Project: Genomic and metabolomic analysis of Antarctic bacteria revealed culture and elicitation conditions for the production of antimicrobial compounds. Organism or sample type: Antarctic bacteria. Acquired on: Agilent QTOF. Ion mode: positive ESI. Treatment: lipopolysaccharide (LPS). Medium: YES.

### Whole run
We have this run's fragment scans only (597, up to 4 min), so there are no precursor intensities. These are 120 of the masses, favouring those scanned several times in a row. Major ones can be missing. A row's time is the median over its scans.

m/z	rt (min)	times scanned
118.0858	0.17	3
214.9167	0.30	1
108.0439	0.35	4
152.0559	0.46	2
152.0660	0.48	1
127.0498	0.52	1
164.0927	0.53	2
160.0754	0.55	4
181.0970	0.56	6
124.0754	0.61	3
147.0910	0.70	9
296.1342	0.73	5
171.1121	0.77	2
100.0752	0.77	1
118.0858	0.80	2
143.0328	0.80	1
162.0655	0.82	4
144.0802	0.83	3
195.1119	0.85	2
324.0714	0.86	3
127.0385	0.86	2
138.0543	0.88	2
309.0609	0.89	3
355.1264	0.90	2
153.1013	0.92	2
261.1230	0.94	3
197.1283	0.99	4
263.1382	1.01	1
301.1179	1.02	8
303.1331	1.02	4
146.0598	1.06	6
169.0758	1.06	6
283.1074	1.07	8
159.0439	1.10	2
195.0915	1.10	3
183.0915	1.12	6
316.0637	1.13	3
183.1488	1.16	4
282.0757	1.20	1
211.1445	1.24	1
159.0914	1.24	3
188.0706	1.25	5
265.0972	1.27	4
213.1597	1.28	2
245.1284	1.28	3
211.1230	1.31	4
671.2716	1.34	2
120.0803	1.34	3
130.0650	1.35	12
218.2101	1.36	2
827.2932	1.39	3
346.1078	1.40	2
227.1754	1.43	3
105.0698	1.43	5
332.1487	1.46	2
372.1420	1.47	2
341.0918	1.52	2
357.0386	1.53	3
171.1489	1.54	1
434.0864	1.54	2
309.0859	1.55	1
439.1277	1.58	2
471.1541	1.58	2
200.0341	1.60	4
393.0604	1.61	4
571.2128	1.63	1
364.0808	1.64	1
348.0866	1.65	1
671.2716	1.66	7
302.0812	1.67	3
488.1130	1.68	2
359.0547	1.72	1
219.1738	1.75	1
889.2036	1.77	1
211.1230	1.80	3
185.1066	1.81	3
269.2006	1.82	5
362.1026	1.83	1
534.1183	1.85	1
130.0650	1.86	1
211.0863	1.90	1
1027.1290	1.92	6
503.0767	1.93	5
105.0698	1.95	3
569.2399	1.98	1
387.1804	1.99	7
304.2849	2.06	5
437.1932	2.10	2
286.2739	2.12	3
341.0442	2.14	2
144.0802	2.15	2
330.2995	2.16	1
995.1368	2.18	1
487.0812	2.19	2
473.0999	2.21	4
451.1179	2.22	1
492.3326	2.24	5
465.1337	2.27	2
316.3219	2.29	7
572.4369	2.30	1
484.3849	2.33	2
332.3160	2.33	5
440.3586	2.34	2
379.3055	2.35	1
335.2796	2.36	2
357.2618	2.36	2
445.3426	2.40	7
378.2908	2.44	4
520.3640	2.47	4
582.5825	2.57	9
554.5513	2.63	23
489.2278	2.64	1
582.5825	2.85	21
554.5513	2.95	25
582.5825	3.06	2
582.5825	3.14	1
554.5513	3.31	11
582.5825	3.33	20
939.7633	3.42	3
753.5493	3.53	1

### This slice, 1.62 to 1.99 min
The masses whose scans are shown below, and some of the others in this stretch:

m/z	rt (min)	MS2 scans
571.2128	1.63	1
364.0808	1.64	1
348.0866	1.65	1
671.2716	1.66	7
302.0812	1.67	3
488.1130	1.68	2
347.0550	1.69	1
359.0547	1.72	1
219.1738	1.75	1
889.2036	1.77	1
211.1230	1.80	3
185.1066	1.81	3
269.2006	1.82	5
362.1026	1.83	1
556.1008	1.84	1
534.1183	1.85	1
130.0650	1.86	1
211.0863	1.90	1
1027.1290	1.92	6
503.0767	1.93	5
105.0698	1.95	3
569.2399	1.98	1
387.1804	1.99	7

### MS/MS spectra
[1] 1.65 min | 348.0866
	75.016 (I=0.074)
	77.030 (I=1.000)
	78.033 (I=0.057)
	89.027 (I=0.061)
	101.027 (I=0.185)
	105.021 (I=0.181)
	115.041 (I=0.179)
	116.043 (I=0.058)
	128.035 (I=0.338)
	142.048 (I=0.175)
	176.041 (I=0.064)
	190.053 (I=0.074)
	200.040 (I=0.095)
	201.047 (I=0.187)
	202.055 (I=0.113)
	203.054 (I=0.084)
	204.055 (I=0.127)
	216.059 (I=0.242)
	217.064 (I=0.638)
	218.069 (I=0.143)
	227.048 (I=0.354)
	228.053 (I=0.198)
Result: Candidate ion formulas, none certain: C10H23NO8PS+, score 0.60. If right, neutral C10H22NO8PS, [M+H]+. Under C10H23NO8PS+: peaks explained: 227.048 C7H16O4PS+, 217.064 C6H18O4PS+, 190.053 C7H12NO3S+, 142.048 C6H8NO3+, 128.035 C5H6NO3+. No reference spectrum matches.

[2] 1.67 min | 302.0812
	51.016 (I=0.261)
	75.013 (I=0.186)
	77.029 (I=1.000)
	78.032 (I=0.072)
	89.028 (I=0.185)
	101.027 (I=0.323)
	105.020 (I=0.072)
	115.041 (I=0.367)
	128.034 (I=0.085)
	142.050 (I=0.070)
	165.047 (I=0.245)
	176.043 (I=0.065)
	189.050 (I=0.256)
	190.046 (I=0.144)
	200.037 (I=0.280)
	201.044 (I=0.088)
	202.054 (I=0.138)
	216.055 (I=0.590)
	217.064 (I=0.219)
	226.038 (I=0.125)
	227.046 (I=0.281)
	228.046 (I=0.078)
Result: Ion formula C19H12NO3+; adduct and structure open. This scan alone may not settle the call. Some main peaks are unassigned, so the spectrum may be mixed.

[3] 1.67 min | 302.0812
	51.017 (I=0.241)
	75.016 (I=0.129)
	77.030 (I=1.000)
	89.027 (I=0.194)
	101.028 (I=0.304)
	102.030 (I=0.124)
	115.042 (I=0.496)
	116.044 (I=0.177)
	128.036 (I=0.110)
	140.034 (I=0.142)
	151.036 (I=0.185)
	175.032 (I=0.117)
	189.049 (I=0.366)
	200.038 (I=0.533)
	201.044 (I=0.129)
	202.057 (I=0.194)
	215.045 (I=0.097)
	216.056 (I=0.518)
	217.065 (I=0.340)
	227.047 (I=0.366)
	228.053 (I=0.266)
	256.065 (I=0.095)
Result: Ion formula C19H12NO3+; adduct and structure open. This scan alone may not settle the call. Some main peaks are unassigned, so the spectrum may be mixed.

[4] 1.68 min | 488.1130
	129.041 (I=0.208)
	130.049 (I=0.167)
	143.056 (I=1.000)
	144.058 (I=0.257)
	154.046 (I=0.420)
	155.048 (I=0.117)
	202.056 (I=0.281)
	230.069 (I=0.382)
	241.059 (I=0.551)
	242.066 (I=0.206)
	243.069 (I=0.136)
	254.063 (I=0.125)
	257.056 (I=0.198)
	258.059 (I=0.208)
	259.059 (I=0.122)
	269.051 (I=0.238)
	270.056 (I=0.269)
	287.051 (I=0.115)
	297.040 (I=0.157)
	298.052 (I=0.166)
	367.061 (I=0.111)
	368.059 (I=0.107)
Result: Candidate ion formulas, none certain: C18H22N3O13+, score 0.20. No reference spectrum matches.

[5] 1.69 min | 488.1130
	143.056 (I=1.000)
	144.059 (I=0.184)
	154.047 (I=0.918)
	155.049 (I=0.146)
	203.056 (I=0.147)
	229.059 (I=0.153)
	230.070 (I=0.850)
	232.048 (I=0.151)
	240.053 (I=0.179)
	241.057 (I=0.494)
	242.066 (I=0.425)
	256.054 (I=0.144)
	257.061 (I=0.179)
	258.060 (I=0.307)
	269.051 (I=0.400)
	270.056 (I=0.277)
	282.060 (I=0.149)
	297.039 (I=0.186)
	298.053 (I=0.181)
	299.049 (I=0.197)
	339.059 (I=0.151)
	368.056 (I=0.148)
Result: Candidate ion formulas, none certain: C18H22N3O13+, score 0.18. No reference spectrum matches.

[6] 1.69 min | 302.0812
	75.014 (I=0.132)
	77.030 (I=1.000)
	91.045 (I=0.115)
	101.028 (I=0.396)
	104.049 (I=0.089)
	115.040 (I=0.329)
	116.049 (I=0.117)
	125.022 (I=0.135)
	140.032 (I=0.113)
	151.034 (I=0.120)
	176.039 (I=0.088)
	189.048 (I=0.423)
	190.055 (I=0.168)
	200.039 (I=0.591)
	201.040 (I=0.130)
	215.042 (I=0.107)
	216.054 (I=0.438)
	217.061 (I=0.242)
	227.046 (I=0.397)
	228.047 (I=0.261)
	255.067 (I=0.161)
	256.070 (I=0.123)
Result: Ion formula C19H12NO3+; adduct and structure open. This scan alone may not settle the call. Some main peaks are unassigned, so the spectrum may be mixed.

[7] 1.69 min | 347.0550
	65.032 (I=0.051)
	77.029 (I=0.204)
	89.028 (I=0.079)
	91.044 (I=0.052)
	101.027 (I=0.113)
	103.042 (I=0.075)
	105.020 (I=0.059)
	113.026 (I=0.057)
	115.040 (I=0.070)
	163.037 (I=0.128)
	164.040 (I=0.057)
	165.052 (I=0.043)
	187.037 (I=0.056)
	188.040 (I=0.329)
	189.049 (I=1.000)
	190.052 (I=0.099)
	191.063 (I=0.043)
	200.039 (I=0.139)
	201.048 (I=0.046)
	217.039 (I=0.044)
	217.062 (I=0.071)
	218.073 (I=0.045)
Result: Candidate ion formulas, none certain: C12H15N2O8S+, score 0.12. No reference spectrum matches.

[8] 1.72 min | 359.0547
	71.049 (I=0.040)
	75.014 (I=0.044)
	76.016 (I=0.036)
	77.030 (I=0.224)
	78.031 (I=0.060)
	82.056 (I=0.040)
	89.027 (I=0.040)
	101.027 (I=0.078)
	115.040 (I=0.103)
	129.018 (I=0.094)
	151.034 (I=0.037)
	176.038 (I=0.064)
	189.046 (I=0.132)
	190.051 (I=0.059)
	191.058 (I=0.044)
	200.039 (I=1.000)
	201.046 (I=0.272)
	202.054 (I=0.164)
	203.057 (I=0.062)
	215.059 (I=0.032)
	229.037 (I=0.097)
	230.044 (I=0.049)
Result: Candidate ion formulas, none certain: C10H19N2O8S2+, score 0.66. Under C10H19N2O8S2+: assigned ions: 229.037 C6H13O7S+, 189.046 C10H9N2S+, 176.038 C6H10NO3S+, 129.018 C5H5O4+, 115.040 C5H7O3+. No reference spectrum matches.

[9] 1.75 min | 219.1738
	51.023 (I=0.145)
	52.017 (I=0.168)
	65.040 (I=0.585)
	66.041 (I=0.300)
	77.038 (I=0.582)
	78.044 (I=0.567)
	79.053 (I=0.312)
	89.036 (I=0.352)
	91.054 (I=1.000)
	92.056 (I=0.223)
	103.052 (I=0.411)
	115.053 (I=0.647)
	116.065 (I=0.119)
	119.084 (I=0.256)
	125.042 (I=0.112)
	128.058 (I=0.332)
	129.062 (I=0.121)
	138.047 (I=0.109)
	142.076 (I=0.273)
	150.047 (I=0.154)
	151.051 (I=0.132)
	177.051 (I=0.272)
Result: Ion formula C15H23O+; adduct and structure open. This scan alone may not settle the call. Estimated probability 0.94.
Annotated peaks: m/z 119.084 C9H11+ | m/z 115.053 C9H7+ | m/z 103.052 C8H7+ | m/z 91.054 C7H7+ | m/z 79.053 C6H7+ | m/z 77.038 C6H5+ | m/z 65.040 C5H5+ | m/z 51.023 C4H3+

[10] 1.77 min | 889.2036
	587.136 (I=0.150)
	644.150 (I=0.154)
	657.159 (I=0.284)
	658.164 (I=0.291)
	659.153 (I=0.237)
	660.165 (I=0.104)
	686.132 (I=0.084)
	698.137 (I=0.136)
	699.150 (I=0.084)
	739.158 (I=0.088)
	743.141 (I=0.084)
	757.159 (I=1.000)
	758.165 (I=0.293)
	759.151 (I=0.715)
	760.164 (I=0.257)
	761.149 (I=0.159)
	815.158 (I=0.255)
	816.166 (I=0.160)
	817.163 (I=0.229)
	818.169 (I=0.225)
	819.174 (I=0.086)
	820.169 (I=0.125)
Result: Neutral losses: C5H7NO3 to 760.164, C5H8O4 to 757.159. No confident formula. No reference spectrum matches.

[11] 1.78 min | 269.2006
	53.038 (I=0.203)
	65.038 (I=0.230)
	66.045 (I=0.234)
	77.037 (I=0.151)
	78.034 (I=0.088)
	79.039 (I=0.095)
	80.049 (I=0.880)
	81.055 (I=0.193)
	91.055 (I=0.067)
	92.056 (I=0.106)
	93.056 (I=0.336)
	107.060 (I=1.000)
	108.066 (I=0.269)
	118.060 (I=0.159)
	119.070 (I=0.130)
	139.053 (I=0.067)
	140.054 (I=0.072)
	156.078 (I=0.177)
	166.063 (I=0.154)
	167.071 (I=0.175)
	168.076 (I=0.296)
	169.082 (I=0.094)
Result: Likely 6PPD, CC(C)CC(C)Nc1ccc(Nc2ccccc2)cc1 (C18H24N2, [M+H]+). Estimated probability 0.87. Likely class: Organonitrogen compounds.
Annotated peaks: m/z 139.053 C11H7+ | m/z 107.060 C6H7N2+ | m/z 91.055 C7H7+ | m/z 80.049 C5H6N+ | m/z 78.034 C5H4N+ | m/z 77.037 C6H5+ phenyl | m/z 65.038 C5H5+ | m/z 53.038 C4H5+
Structure candidates for C18H24N2 [M+H]+, most likely first: 6PPD, CC(C)CC(C)Nc1ccc(Nc2ccccc2)cc1 (87%) | 4-N-hexan-2-yl-1-N-phenylbenzene-1,4-diamine, CCCCC(C)Nc1ccc(Nc2ccccc2)cc1 (4%) | not listed (9%)

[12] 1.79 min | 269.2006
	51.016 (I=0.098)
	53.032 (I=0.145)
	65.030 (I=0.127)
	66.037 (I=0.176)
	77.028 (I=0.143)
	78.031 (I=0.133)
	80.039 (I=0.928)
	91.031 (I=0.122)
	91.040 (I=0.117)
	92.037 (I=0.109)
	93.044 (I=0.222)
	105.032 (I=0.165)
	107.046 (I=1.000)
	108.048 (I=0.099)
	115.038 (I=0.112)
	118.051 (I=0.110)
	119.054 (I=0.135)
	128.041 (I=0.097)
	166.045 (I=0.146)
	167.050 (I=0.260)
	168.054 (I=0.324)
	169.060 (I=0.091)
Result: Ion formula C18H25N2+; adduct and structure open. This scan alone may not settle the call. Some main peaks are unassigned, so the spectrum may be mixed.

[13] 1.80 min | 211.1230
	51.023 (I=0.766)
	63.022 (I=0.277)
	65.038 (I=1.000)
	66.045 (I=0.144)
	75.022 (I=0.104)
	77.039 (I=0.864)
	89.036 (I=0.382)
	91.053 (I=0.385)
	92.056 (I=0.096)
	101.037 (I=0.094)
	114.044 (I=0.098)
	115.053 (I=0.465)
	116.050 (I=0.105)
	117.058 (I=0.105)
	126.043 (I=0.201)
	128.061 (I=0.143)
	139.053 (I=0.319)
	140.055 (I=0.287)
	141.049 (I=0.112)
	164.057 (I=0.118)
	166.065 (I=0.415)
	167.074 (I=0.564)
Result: Likely formula C14H14N2 ([M+H]+, ion C14H15N2+). Estimated probability 0.88.
Annotated peaks: m/z 166.065 C12H8N+ (loss of C2H7N) | m/z 139.053 C11H7+ (loss of C3H8N2) | m/z 116.050 C8H6N+ (loss of C6H9N) | m/z 115.053 C9H7+ (loss of C5H8N2) | m/z 101.037 C8H5+ | m/z 91.053 C7H7+ | m/z 77.039 C6H5+ | m/z 65.038 C5H5+ | m/z 63.022 C5H3+ | m/z 51.023 C4H3+
Structure candidates for C14H14N2 [M+H]+, most likely first: N,N-diphenylaziridin-1-amine, c1ccc(N(c2ccccc2)N2CC2)cc1 (7%) | 2-ethenyl-1,1-diphenylhydrazine, C=CNN(c1ccccc1)c1ccccc1 (5%) | not listed (88%)

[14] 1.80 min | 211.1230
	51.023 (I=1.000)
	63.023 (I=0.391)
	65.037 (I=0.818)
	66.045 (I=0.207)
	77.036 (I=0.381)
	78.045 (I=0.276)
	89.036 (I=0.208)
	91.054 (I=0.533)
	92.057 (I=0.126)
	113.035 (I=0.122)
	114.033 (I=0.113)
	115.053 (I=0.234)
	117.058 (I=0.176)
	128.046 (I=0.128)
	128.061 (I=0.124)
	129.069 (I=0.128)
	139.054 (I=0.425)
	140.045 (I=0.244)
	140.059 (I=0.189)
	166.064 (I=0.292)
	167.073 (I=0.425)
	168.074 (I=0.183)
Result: Likely formula C14H14N2 ([M+H]+, ion C14H15N2+). Estimated probability 0.86.
Annotated peaks: m/z 166.064 C12H8N+ (loss of C2H7N) | m/z 139.054 C11H7+ (loss of C3H8N2) | m/z 129.069 C10H9+ (loss of C4H6N2) | m/z 115.053 C9H7+ (loss of C5H8N2) | m/z 91.054 C7H7+ | m/z 65.037 C5H5+ | m/z 63.023 C5H3+ | m/z 51.023 C4H3+
Structure candidates for C14H14N2 [M+H]+, most likely first: N,N-diphenylaziridin-1-amine, c1ccc(N(c2ccccc2)N2CC2)cc1 (7%) | 2-ethenyl-1,1-diphenylhydrazine, C=CNN(c1ccccc1)c1ccccc1 (5%) | not listed (88%)

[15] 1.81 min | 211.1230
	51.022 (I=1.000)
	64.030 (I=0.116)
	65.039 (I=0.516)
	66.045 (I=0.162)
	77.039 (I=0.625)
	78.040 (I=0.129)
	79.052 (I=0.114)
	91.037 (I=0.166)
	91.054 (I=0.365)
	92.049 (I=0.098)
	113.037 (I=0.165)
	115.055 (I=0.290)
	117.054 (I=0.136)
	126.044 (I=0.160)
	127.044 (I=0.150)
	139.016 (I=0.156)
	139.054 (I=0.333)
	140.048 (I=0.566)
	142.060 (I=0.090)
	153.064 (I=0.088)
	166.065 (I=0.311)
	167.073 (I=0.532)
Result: Likely formula C14H14N2 ([M+H]+, ion C14H15N2+). Estimated probability 0.87.
Annotated peaks: m/z 166.065 C12H8N+ (loss of C2H7N) | m/z 140.048 C10H6N+ (loss of C4H9N) | m/z 139.054 C11H7+ (loss of C3H8N2) | m/z 115.055 C9H7+ (loss of C5H8N2) | m/z 113.037 C9H5+ (loss of C5H10N2) | m/z 92.049 C6H6N+ | m/z 91.054 C7H7+ | m/z 79.052 C6H7+ | m/z 77.039 C6H5+ | m/z 65.039 C5H5+ | m/z 51.022 C4H3+
Structure candidates for C14H14N2 [M+H]+, most likely first: N,N-diphenylaziridin-1-amine, c1ccc(N(c2ccccc2)N2CC2)cc1 (7%) | 2-ethenyl-1,1-diphenylhydrazine, C=CNN(c1ccccc1)c1ccccc1 (5%) | not listed (88%)

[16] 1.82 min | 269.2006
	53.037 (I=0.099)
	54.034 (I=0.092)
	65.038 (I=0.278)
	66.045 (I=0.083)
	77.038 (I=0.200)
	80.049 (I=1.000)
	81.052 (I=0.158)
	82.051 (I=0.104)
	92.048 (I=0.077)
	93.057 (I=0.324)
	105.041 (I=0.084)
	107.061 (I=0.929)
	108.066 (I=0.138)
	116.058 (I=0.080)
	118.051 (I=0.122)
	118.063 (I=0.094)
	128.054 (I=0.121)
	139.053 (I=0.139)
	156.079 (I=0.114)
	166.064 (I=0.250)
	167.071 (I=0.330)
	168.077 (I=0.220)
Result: Likely 6PPD, CC(C)CC(C)Nc1ccc(Nc2ccccc2)cc1 (C18H24N2, [M+H]+). Estimated probability 0.87. Likely class: Organonitrogen compounds.
Annotated peaks: m/z 156.079 C11H10N+ | m/z 139.053 C11H7+ | m/z 107.061 C6H7N2+ | m/z 92.048 C6H6N+ | m/z 80.049 C5H6N+ | m/z 77.038 C6H5+ phenyl | m/z 65.038 C5H5+ | m/z 54.034 C3H4N+ | m/z 53.037 C4H5+
Structure candidates for C18H24N2 [M+H]+, most likely first: 6PPD, CC(C)CC(C)Nc1ccc(Nc2ccccc2)cc1 (87%) | 4-N-hexan-2-yl-1-N-phenylbenzene-1,4-diamine, CCCCC(C)Nc1ccc(Nc2ccccc2)cc1 (4%) | not listed (9%)

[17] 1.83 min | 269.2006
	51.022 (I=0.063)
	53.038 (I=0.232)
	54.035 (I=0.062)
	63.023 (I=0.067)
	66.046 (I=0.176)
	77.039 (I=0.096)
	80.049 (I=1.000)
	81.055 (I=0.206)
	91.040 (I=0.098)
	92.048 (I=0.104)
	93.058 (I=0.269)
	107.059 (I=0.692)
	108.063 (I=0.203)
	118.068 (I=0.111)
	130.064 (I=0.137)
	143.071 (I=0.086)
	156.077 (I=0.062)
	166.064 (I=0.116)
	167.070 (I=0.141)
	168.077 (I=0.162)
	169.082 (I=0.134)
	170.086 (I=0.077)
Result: Likely 6PPD, CC(C)CC(C)Nc1ccc(Nc2ccccc2)cc1 (C18H24N2, [M+H]+). Estimated probability 0.87. Likely class: Organonitrogen compounds.
Annotated peaks: m/z 130.064 C9H8N+ | m/z 107.059 C6H7N2+ | m/z 92.048 C6H6N+ | m/z 80.049 C5H6N+ | m/z 77.039 C6H5+ phenyl | m/z 63.023 C5H3+ | m/z 54.035 C3H4N+ | m/z 53.038 C4H5+ | m/z 51.022 C4H3+
Structure candidates for C18H24N2 [M+H]+, most likely first: 6PPD, CC(C)CC(C)Nc1ccc(Nc2ccccc2)cc1 (87%) | 4-N-hexan-2-yl-1-N-phenylbenzene-1,4-diamine, CCCCC(C)Nc1ccc(Nc2ccccc2)cc1 (4%) | not listed (9%)

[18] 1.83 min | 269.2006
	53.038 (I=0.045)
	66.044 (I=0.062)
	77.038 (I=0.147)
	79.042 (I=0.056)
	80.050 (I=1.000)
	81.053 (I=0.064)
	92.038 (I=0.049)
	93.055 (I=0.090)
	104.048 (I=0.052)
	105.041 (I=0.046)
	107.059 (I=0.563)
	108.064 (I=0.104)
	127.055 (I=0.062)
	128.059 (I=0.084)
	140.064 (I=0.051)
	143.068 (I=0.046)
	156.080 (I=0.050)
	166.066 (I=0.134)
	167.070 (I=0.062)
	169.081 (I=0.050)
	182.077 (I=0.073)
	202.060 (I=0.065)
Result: Likely formula C18H24N2 ([M+H]+, ion C18H25N2+). This scan alone may not settle the call. Estimated probability 0.93.
Annotated peaks: m/z 156.080 C11H10N+ | m/z 127.055 C10H7+ | m/z 107.059 C6H7N2+ | m/z 104.048 C7H6N+ | m/z 80.050 C5H6N+ | m/z 77.038 C6H5+ | m/z 53.038 C4H5+
Structure candidates for C18H24N2 [M+H]+, most likely first: 6PPD, CC(C)CC(C)Nc1ccc(Nc2ccccc2)cc1 (22%) | 4-N-hexan-2-yl-1-N-phenylbenzene-1,4-diamine, CCCCC(C)Nc1ccc(Nc2ccccc2)cc1 (11%) | not listed (67%)

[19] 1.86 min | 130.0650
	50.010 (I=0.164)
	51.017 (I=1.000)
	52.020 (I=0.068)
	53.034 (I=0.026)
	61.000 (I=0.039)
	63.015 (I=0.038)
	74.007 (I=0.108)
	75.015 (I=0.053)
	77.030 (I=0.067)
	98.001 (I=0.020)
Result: Tentative composition C9H8N+. Some main peaks are unassigned, so the spectrum may be mixed.

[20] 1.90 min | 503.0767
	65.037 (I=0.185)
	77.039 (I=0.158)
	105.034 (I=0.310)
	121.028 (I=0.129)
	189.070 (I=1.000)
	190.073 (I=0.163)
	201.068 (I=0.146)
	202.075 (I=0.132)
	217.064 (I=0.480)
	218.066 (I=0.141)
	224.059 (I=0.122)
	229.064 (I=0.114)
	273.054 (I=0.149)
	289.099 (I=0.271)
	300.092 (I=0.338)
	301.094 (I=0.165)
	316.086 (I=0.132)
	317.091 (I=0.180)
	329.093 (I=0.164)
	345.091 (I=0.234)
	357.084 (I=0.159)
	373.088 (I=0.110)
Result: Likely metal adduct ion. Estimated probability 0.63.

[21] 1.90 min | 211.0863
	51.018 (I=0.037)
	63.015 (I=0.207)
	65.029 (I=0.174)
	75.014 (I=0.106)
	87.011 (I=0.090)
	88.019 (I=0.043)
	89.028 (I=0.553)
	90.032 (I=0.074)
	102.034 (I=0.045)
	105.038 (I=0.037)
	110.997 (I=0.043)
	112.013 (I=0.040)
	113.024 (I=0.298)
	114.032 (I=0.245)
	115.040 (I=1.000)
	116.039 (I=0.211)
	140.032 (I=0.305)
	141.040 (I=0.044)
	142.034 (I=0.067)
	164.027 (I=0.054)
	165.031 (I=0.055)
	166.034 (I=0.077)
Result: Tentative composition C13H11N2O+. This scan alone may not settle the call. Some main peaks are unassigned, so the spectrum may be mixed.

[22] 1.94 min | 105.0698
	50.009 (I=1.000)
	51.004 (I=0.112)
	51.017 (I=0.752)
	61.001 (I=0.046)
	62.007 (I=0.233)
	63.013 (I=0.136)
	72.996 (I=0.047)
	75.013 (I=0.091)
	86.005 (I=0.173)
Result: Ion formula C8H9+; adduct and structure open. Some main peaks are unassigned, so the spectrum may be mixed.

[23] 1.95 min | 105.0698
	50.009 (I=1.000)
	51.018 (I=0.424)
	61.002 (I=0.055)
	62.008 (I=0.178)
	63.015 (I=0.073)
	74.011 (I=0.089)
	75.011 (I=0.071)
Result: Ion formula C8H9+; adduct and structure open. Some main peaks are unassigned, so the spectrum may be mixed.

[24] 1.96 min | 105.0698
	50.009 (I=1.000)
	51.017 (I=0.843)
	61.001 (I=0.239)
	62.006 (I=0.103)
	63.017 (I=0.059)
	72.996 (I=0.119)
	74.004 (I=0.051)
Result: Ion formula C8H9+; adduct and structure open. Some main peaks are unassigned, so the spectrum may be mixed.

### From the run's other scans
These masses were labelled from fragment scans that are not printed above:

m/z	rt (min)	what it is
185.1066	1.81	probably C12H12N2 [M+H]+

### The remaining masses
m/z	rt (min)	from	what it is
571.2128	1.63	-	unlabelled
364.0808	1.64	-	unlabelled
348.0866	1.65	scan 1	unlabelled
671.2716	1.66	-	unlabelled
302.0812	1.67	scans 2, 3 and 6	probably C19H12NO3+ (the spectrum may be mixed)
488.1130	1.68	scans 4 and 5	unlabelled
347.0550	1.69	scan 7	unlabelled
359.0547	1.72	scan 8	unlabelled
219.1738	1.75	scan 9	probably C15H23O+
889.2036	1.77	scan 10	unlabelled
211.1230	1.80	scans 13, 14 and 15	probably C14H14N2 [M+H]+
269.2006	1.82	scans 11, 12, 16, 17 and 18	likely 6PPD, C18H24N2 [M+H]+, usually a lab contaminant
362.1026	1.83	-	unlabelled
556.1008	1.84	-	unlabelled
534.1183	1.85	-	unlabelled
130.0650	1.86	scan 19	tentatively C9H8N+ (the spectrum may be mixed)
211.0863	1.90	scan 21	tentatively C13H11N2O+ (the spectrum may be mixed)
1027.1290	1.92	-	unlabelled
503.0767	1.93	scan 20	probably a metal adduct ion
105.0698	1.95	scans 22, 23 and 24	probably C8H9+ (the spectrum may be mixed)
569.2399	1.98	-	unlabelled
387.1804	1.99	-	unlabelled